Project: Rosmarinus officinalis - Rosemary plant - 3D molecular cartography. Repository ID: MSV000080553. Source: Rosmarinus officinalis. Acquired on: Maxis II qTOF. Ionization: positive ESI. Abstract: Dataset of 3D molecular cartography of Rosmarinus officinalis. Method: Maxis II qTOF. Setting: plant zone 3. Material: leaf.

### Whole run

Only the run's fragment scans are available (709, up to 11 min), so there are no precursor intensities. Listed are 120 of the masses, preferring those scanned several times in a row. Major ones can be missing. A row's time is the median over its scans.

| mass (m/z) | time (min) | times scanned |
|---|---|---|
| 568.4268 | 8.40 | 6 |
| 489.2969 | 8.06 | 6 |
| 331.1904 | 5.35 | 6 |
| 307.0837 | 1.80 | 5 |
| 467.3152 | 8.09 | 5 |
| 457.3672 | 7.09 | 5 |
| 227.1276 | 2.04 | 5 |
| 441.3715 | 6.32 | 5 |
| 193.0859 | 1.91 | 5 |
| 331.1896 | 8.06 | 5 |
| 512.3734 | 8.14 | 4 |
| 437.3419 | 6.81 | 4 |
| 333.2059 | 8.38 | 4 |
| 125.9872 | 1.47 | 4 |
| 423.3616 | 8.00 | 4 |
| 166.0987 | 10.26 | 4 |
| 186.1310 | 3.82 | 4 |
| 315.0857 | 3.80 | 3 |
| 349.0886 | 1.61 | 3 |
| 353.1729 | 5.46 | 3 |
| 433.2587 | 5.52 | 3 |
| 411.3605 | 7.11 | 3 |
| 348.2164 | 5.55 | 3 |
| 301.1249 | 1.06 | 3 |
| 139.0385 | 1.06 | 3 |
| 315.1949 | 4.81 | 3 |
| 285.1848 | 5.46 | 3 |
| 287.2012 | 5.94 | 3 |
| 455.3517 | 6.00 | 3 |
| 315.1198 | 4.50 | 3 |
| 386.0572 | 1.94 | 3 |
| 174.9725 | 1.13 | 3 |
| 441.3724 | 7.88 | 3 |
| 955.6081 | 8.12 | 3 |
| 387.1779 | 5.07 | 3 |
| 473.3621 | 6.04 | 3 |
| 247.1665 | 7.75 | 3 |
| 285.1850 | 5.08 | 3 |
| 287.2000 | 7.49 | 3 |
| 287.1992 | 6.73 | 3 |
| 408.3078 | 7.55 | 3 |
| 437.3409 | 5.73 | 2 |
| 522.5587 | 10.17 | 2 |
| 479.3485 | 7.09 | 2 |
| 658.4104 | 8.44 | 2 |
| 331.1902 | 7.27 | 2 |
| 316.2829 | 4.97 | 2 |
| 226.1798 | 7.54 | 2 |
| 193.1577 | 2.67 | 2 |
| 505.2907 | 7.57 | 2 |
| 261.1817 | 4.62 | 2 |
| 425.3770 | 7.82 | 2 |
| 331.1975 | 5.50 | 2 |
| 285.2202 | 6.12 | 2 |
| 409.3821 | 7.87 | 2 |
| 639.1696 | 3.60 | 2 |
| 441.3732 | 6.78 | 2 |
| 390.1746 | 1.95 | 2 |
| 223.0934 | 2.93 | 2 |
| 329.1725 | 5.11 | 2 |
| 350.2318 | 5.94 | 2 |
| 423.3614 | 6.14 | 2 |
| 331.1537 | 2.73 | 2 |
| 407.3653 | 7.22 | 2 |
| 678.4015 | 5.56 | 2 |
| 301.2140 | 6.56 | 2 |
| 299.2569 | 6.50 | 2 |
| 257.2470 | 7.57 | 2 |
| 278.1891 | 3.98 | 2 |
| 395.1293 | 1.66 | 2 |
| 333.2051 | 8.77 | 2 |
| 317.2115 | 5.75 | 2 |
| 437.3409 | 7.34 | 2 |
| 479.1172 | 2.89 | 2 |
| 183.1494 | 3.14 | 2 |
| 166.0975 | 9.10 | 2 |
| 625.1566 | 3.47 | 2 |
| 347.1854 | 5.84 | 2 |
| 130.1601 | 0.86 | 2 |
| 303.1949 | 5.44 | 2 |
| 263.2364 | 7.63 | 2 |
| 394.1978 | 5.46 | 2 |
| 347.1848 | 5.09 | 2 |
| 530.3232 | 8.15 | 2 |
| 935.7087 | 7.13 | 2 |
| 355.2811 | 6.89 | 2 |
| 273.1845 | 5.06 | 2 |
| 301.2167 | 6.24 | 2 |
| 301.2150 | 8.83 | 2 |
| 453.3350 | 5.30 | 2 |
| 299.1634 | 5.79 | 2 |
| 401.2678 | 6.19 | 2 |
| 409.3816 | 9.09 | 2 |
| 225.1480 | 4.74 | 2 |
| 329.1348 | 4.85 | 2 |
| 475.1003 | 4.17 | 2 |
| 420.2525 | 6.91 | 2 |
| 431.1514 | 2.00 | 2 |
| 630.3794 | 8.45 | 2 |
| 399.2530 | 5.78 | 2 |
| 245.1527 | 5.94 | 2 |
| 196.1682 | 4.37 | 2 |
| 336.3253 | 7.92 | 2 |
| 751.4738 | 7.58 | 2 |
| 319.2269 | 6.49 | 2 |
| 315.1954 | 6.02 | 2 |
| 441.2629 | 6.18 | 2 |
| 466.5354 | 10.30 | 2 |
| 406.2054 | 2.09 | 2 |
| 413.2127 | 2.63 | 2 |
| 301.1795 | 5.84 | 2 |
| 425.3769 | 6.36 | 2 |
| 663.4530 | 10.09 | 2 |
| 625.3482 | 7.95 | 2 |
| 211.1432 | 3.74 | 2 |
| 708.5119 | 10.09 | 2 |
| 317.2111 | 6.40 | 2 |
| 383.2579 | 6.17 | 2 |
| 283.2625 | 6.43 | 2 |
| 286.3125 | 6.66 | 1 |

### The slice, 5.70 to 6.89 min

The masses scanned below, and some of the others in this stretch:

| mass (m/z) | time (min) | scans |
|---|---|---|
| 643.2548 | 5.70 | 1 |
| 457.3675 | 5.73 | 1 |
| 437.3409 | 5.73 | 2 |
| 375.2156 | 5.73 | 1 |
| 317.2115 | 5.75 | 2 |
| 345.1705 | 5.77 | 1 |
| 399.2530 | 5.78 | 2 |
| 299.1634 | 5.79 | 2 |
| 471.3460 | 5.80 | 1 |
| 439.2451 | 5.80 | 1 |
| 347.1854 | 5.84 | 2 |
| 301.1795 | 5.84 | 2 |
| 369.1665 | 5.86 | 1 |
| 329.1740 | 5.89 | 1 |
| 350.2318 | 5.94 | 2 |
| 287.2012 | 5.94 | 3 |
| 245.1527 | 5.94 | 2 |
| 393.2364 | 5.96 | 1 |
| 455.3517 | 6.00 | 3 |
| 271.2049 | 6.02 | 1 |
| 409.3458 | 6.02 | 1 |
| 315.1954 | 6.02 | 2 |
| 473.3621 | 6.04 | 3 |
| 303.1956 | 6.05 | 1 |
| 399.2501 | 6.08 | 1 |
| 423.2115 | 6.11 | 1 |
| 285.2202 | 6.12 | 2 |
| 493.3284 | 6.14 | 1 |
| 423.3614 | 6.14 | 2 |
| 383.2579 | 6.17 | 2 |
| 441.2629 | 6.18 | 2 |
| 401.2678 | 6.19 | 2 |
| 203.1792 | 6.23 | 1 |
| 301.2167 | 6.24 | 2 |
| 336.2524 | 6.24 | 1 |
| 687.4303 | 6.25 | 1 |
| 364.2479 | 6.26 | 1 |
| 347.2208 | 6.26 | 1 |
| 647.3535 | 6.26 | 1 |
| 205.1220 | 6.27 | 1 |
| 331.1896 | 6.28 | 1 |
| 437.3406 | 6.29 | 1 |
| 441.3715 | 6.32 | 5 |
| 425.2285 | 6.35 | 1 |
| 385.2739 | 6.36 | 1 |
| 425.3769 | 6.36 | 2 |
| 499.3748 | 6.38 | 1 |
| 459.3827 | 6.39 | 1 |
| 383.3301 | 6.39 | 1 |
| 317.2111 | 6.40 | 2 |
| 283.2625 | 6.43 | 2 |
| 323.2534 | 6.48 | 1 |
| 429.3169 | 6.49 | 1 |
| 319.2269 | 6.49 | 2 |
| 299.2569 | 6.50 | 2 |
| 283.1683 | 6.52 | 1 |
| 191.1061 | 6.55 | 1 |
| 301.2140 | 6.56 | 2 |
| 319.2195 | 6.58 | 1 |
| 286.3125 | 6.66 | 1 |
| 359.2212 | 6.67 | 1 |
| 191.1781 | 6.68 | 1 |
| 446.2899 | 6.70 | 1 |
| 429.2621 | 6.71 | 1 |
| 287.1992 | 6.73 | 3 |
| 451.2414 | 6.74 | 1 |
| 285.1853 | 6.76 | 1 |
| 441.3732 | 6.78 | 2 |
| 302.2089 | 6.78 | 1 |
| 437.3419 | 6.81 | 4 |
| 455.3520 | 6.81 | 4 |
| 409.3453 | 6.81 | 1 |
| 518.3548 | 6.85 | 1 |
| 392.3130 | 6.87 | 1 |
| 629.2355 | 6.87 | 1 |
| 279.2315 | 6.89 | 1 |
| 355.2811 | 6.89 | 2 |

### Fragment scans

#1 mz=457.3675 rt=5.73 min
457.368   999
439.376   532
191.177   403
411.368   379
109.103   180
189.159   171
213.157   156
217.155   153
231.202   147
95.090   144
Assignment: Likely formula C30H48O3 ([M+H]+, ion C30H49O3+). Much of the strong signal is not assigned to this ion.

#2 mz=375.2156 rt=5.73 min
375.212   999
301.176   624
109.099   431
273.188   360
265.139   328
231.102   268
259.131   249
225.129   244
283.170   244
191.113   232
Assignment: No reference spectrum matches. No formula scored well.

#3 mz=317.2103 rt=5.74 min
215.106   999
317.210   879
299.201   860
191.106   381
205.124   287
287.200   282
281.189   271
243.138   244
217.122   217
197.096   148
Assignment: Ion formula probably C20H29O3+. Confidence 0.80.
Annotated peaks:
191.106 = C12H15O2+
215.106 = C14H15O2+
217.122 = C14H17O2+
243.138 = C16H19O2+ (C4H10O lost)
281.189 = C20H25O+ (2 H2O lost)
287.200 = C19H27O2+ (CH2O lost)
299.201 = C20H27O2+ (H2O lost)
317.210 = precursor

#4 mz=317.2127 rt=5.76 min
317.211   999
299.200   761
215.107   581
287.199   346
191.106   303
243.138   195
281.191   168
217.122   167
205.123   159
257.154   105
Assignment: Ion formula C20H29O3+; adduct and structure open. Confidence 1.00. Class: Prenol lipids.
Annotated peaks:
191.106 = C12H15O2+
215.107 = C14H15O2+
217.122 = C14H17O2+
243.138 = C16H19O2+ (C4H10O lost)
257.154 = C17H21O2+ (C3H8O lost)
287.199 = C19H27O2+ (CH2O lost)
299.200 = C20H27O2+ (H2O lost)
317.211 = precursor

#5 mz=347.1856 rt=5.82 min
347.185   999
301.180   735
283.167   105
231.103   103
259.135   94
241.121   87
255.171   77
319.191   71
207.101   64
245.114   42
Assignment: Likely formula C20H26O5 ([M+H]+, ion C20H27O5+). Confidence 0.94.
Annotated peaks:
207.101 = C12H15O3+
241.121 = C16H17O2+
283.167 = C19H23O2+ (CH2O2 + H2O lost)
301.180 = C19H25O3+ (CH2O2 lost)
319.191 = C19H27O4+ (CO lost)
347.185 = precursor

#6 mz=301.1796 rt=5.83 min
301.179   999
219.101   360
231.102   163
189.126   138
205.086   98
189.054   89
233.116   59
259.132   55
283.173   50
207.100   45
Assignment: Ion formula C19H25O3+; adduct and structure open. Confidence 0.99.
Annotated peaks:
189.054 = C11H9O3+
189.126 = C13H17O+
205.086 = C12H13O3+ (C7H12 lost)
207.100 = C12H15O3+ (C7H10 lost)
219.101 = C13H15O3+ (C6H10 lost)
231.102 = C14H15O3+ (C5H10 lost)
233.116 = C14H17O3+ (C5H8 lost)
259.132 = C16H19O3+ (C3H6 lost)
301.179 = precursor

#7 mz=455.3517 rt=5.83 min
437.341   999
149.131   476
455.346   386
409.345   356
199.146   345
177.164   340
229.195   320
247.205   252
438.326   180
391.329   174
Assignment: Ion formula C30H47O3+; adduct and structure open. Confidence 0.99. Class: Prenol lipids.
Annotated peaks:
177.164 = C13H21+
229.195 = C17H25+
247.205 = C17H27O+
409.345 = C29H45O+ (CH2O2 lost)
437.341 = C30H45O2+ (H2O lost)
455.346 = precursor
Candidates for C30H46O3 [M+H]+, with the chance of each:
Betulonic acid, C=C(C)C1CCC2(C(=O)O)CCC3(C)C(CCC4C5(C)CCC(=O)C(C)(C)C5CCC43C)C12 (8%)
Moronic acid, CC1(C)C=C2C3CCC4C5(C)CCC(=O)C(C)(C)C5CCC4(C)C3(C)CCC2(C(=O)O)CC1 (4%)
not listed (88%)

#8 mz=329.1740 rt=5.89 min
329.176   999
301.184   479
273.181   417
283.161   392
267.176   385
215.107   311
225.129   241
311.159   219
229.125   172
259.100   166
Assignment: Ion formula C20H25O4+; adduct and structure open. Much of the strong signal is not assigned to this ion.

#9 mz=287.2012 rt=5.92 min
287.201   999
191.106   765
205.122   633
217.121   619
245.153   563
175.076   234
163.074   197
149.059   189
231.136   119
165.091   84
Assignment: Ion formula C19H27O2+; adduct and structure open. Confidence 0.99. Class: Prenol lipids.
Annotated peaks:
149.059 = C9H9O2+
163.074 = C10H11O2+
165.091 = C10H13O2+
175.076 = C11H11O2+
191.106 = C12H15O2+ (C7H12 lost)
205.122 = C13H17O2+ (C6H10 lost)
217.121 = C14H17O2+ (C5H10 lost)
231.136 = C15H19O2+ (C4H8 lost)
245.153 = C16H21O2+ (C3H6 lost)
287.201 = precursor

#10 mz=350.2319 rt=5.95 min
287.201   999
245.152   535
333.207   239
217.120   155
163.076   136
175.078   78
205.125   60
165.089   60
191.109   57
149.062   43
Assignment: Ion formula C20H32NO4+; adduct and structure open. This ion alone may not settle the call. Confidence 0.97.
Annotated peaks:
245.152 = C16H21O2+
287.201 = C19H27O2+ (CH5NO2 lost)

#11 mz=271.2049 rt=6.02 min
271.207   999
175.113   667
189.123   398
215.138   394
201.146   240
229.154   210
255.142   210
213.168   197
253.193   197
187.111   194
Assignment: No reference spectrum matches. No formula scored well. Neutral losses: H2O to 253.193.

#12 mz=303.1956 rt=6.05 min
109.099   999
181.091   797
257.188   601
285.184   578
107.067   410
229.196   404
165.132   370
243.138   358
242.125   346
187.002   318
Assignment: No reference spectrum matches. No formula scored well. Neutral losses: H2O to 285.184, C2H2O3 to 229.196.

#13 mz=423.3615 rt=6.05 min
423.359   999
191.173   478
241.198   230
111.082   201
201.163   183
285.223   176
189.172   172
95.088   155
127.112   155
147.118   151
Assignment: Ion formula C30H47O+; adduct and structure open. A better scan would help confirm this.

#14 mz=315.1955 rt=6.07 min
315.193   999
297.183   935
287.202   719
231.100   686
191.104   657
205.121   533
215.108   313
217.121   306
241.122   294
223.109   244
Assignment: Likely formula C20H26O3 ([M+H]+, ion C20H27O3+). A better scan would help confirm this. Confidence 0.71.
Annotated peaks:
205.121 = C13H17O2+
217.121 = C14H17O2+ (C6H10O lost)
231.100 = C14H15O3+ (C6H12 lost)
241.122 = C16H17O2+ (C4H10O lost)
297.183 = C20H25O2+ (H2O lost)
315.193 = precursor

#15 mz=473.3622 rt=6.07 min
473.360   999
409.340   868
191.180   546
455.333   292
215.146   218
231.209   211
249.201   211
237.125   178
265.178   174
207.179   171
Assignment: Likely formula C30H48O4 ([M+H]+, ion C30H49O4+). Much of the strong signal is not assigned to this ion.

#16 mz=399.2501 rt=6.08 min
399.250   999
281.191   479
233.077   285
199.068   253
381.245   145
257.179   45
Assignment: Ion formula probably C18H40O7P+.

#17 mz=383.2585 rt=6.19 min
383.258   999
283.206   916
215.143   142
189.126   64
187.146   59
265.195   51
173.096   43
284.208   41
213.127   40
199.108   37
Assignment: Ion formula probably C25H35O3+. Confidence 0.82.
Annotated peaks:
173.096 = C12H13O+
189.126 = C13H17O+
213.127 = C15H17O+
215.143 = C15H19O+
265.195 = C20H25+
283.206 = C20H27O+
383.258 = precursor

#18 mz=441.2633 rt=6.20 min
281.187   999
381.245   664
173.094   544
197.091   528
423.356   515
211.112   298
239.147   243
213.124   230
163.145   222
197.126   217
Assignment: Ion formula probably C27H37O5+. A better scan would help confirm this. Much of the strong signal is not assigned to this ion.

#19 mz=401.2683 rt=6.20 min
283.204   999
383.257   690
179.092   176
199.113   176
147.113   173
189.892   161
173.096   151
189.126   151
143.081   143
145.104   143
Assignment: Ion formula C25H37O4+; adduct and structure open. Confidence 0.90.
Annotated peaks:
173.096 = C12H13O+
189.126 = C13H17O+
283.204 = C20H27O+
383.257 = C25H35O3+ (H2O lost)

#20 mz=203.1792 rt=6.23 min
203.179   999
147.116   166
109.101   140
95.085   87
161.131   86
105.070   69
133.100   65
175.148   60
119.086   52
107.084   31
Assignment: Ion formula C15H23+; adduct and structure open. Confidence 1.00.
Annotated peaks:
95.085 = C7H11+
105.070 = C8H9+ (C7H14 lost)
107.084 = C8H11+ (C7H12 lost)
109.101 = C8H13+ (C7H10 lost)
119.086 = C9H11+ (C6H12 lost)
133.100 = C10H13+ (C5H10 lost)
147.116 = C11H15+ (C4H8 lost)
175.148 = C13H19+ (C2H4 lost)
203.179 = precursor

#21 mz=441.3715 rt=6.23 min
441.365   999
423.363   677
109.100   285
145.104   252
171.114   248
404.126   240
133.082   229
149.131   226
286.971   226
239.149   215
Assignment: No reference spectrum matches. No formula scored well. Low-mass fragments fit 109.100 C8H13+.

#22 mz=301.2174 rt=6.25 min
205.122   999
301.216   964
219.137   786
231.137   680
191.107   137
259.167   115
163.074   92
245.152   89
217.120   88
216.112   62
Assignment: Ion formula C20H29O2+; adduct and structure open. Confidence 1.00.
Annotated peaks:
191.107 = C12H15O2+
205.122 = C13H17O2+ (C7H12 lost)
219.137 = C14H19O2+ (C6H10 lost)
231.137 = C15H19O2+ (C5H10 lost)
245.152 = C16H21O2+ (C4H8 lost)
259.167 = C17H23O2+ (C3H6 lost)
301.216 = precursor
Candidates for C20H28O2 [M+H]+, with the chance of each:
C=C(C)c1cc2c(c(OC)c1O)C1(C)CCCC(C)(C)C1C2 (9%)
COc1c(C(C)C)cc2c(c1O)C1=C(CC2)C(C)(C)CCC1 (in silico) (3%)
not listed (88%)

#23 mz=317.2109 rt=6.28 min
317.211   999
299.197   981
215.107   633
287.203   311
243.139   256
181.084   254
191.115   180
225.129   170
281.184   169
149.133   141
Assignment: Ion formula probably C20H29O3+.

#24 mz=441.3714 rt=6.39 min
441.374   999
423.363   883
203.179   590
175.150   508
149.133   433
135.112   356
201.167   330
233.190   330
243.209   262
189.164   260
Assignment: Ion formula C30H49O2+; adduct and structure open.

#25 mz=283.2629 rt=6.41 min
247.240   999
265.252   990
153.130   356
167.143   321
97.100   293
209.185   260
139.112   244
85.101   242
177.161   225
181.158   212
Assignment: Ion formula C18H35O2+; adduct and structure open. Confidence 1.00.
Annotated peaks:
85.101 = C6H13+
97.100 = C7H13+
139.112 = C9H15O+
167.143 = C11H19O+
181.158 = C12H21O+
247.240 = C18H31+ (2 H2O lost)
265.252 = C18H33O+ (H2O lost)

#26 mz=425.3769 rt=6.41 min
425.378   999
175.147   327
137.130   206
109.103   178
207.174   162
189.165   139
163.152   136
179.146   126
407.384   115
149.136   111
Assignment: Ion formula probably C30H49O+.

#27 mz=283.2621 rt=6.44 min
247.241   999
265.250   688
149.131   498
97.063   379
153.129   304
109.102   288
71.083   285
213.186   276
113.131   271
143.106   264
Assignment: Ion formula C18H35O2+; adduct and structure open.

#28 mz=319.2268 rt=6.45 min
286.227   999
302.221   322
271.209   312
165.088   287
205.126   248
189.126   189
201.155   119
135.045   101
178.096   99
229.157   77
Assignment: Ion formula probably C20H31O3+. A better scan would help confirm this.

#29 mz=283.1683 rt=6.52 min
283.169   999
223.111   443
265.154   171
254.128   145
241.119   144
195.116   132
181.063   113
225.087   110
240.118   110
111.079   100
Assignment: [M+H]+ of C19H22O2; best candidate, uncertain: Miltirone, CC(C)C1=Cc2ccc3c(c2C(=O)C1=O)CCCC3(C)C.

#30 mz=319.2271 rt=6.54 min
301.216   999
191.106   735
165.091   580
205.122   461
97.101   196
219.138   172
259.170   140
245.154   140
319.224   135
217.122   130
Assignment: Likely formula C20H30O3 ([M+H]+, ion C20H31O3+). Confidence 0.86. Class: Prenol lipids.
Annotated peaks:
97.101 = C7H13+
165.091 = C10H13O2+
191.106 = C12H15O2+
205.122 = C13H17O2+
217.122 = C14H17O2+
219.138 = C14H19O2+
245.154 = C16H21O2+ (C4H10O lost)
259.170 = C17H23O2+ (C3H8O lost)
301.216 = C20H29O2+ (H2O lost)
319.224 = precursor
Candidates for C20H30O3 [M+H]+, with the chance of each:
Demethylsalvicanol, CC(C)c1cc2c(c(O)c1O)CC1(O)CCCC(C)(C)C1CC2 (6%)
11,20-dihydroxyferruginol, CC(C)c1cc2c(c(O)c1O)C1(CO)CCCC(C)(C)C1CC2 (5%)
not listed (89%)

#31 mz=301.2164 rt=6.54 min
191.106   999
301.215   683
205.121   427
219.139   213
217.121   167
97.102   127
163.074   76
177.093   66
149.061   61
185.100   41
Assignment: Appears at about the same time as scan 30, and together they fit one molecule, C20H30O3, as [M+H]+ there and [M+H-H2O]+ here. So this ion is probably C20H29O2+.
Annotated peaks:
163.074 = C10H11O2+
191.106 = C12H15O2+
205.121 = C13H17O2+ (C7H12 lost)
217.121 = C14H17O2+ (C6H12 lost)
219.139 = C14H19O2+ (C6H10 lost)
301.215 = precursor
Candidates for C20H28O2 [M+H]+, with the chance of each:
Sugiol, CC(C)c1cc2c(cc1O)C1(C)CCCC(C)(C)C1CC2=O (8%)
CC(C)C1=CC2=C(C(=O)C1=O)C1(C)CCCC(C)(C)C1CC2 (4%)
not listed (88%)

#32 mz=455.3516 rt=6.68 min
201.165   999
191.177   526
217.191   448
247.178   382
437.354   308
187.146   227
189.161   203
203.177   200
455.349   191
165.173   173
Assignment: Ion formula C30H47O3+; adduct and structure open. Much of the strong signal is not assigned to this ion.

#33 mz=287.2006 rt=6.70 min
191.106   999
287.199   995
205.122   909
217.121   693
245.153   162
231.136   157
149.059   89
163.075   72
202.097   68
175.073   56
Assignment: Ion formula C19H27O2+; adduct and structure open. Confidence 0.99. Class: Prenol lipids.
Annotated peaks:
149.059 = C9H9O2+
163.075 = C10H11O2+
191.106 = C12H15O2+ (C7H12 lost)
205.122 = C13H17O2+ (C6H10 lost)
217.121 = C14H17O2+ (C5H10 lost)
245.153 = C16H21O2+ (C3H6 lost)
287.199 = precursor

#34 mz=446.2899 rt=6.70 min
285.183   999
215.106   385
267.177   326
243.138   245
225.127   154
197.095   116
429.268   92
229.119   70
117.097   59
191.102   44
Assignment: Ion formula probably C26H40NO5+. Confidence 0.87.
Annotated peaks:
197.095 = C14H13O+
215.106 = C14H15O2+
225.127 = C16H17O+
243.138 = C16H19O2+
285.183 = C19H25O2+

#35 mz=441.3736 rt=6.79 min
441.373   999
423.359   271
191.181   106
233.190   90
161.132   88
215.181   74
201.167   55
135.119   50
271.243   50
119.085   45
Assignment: Likely formula C30H48O2 ([M+H]+, ion C30H49O2+).

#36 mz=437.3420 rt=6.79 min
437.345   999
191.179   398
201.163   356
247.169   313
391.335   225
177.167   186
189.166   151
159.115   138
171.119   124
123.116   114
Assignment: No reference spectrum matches. Ranked ion formulas (unconfirmed): C30H45O2+ 0.75. Under C30H45O2+: fragment formulas: 391.335 C29H43+, 247.169 C16H23O2+, 201.163 C15H21+, 191.179 C14H23+, 123.116 C9H15+. Neutral losses: CH2O2 to 391.335.

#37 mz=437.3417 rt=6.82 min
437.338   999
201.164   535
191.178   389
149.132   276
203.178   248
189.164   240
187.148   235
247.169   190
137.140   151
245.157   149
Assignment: Ion formula C30H45O2+; adduct and structure open. Confidence 0.99.
Annotated peaks:
149.132 = C11H17+
187.148 = C14H19+
189.164 = C14H21+
191.178 = C14H23+
201.164 = C15H21+
203.178 = C15H23+
247.169 = C16H23O2+
437.338 = precursor

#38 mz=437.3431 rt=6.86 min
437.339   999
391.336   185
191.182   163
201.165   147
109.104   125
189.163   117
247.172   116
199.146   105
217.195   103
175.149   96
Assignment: Ion formula probably C30H45O2+.

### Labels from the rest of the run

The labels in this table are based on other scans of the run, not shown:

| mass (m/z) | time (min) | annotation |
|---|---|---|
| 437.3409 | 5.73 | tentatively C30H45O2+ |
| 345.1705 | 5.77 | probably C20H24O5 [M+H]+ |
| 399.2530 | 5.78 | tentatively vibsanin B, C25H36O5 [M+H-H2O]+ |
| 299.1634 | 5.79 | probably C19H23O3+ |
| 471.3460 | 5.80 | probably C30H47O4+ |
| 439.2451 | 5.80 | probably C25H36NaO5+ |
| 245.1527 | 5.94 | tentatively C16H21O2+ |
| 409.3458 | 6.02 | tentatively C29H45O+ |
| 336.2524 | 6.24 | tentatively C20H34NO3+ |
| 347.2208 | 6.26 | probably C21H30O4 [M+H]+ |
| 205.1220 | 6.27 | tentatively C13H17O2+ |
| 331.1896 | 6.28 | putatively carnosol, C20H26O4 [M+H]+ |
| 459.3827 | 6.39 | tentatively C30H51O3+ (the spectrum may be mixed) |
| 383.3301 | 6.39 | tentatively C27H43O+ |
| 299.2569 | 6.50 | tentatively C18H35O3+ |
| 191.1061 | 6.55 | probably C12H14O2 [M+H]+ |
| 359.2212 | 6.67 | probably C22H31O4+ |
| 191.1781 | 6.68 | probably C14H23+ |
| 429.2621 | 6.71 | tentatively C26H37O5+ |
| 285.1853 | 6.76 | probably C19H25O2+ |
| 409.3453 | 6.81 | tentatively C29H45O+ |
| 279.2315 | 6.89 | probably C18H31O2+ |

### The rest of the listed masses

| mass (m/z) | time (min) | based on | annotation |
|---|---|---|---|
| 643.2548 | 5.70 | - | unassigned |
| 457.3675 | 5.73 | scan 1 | probably C30H48O3 [M+H]+ (the spectrum may be mixed) |
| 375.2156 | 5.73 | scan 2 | unassigned |
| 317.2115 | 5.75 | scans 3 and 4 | tentatively C20H29O3+ |
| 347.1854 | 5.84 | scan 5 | probably C20H26O5 [M+H]+ |
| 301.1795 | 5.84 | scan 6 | C19H25O3+ |
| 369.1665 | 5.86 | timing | probably [M+Na]+ of the molecule that gives 347.1854 (C20H26O5) |
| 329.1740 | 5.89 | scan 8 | probably C20H25O4+ (the spectrum may be mixed) |
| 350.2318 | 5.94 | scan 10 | probably C20H32NO4+ |
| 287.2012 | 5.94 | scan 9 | C19H27O2+ |
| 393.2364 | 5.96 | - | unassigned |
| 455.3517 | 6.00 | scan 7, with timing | probably [M+H-H2O]+ of the molecule that gives 473.3621 (C30H48O4) |
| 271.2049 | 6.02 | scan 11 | unassigned |
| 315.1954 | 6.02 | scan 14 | probably C20H26O3 [M+H]+ |
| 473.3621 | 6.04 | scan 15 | probably C30H48O4 [M+H]+ (the spectrum may be mixed) |
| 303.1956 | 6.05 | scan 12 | unassigned |
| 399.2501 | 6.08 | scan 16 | tentatively C18H40O7P+ |
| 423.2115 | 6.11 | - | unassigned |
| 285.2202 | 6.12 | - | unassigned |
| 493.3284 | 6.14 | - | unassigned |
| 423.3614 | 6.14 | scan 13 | probably C30H47O+ |
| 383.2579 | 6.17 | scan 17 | tentatively C25H35O3+ |
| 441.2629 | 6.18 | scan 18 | tentatively C27H37O5+ (the spectrum may be mixed) |
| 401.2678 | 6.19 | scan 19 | C25H37O4+ |
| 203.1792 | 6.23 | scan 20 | C15H23+ |
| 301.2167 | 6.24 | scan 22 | C20H29O2+ |
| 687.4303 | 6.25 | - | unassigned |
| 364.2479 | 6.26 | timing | probably [M+NH4]+ of the molecule that gives 347.2208 (C21H30O4) |
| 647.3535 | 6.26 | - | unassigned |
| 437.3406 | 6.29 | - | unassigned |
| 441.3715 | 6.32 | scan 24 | probably C30H49O2+ |
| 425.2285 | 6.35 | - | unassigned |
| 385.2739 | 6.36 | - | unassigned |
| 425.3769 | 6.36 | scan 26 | tentatively C30H49O+ |
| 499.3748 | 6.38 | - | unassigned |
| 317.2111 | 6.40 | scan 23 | tentatively C20H29O3+ |
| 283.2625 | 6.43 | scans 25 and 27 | C18H35O2+ |
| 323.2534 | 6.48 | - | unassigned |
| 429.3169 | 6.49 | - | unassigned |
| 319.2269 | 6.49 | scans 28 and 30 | probably C20H30O3 [M+H]+ |
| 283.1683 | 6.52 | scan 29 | tentatively Miltirone, C19H22O2 [M+H]+ |
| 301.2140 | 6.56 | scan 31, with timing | probably [M+H-H2O]+ of the molecule that gives 319.2269 (C20H30O3) |
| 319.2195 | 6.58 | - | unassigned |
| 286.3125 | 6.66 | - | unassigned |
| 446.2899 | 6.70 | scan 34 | tentatively C26H40NO5+ |
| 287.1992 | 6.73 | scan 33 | C19H27O2+ |
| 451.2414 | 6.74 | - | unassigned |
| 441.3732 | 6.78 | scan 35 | probably C30H48O2 [M+H]+ |
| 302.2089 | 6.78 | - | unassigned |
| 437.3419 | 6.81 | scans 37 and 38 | C30H45O2+ |
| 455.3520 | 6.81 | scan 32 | probably C30H47O3+ (the spectrum may be mixed) |
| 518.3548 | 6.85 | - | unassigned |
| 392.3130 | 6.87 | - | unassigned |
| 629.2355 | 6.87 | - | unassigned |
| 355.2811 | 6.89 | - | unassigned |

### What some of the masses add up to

- At 5.84 min, 2 masses probably come from one molecule, C20H26O5: 347.1854 [M+H]+ and 369.1665 [M+Na]+.
- At 6.04 min, 2 masses probably come from one molecule, C30H48O4: 473.3621 [M+H]+ and 455.3517 [M+H-H2O]+.
- At 6.26 min, 2 masses probably come from one molecule, C21H30O4: 347.2208 [M+H]+ and 364.2479 [M+NH4]+.
- At 6.49 min, 2 masses probably come from one molecule, C20H30O3: 319.2269 [M+H]+ and 301.2140 [M+H-H2O]+.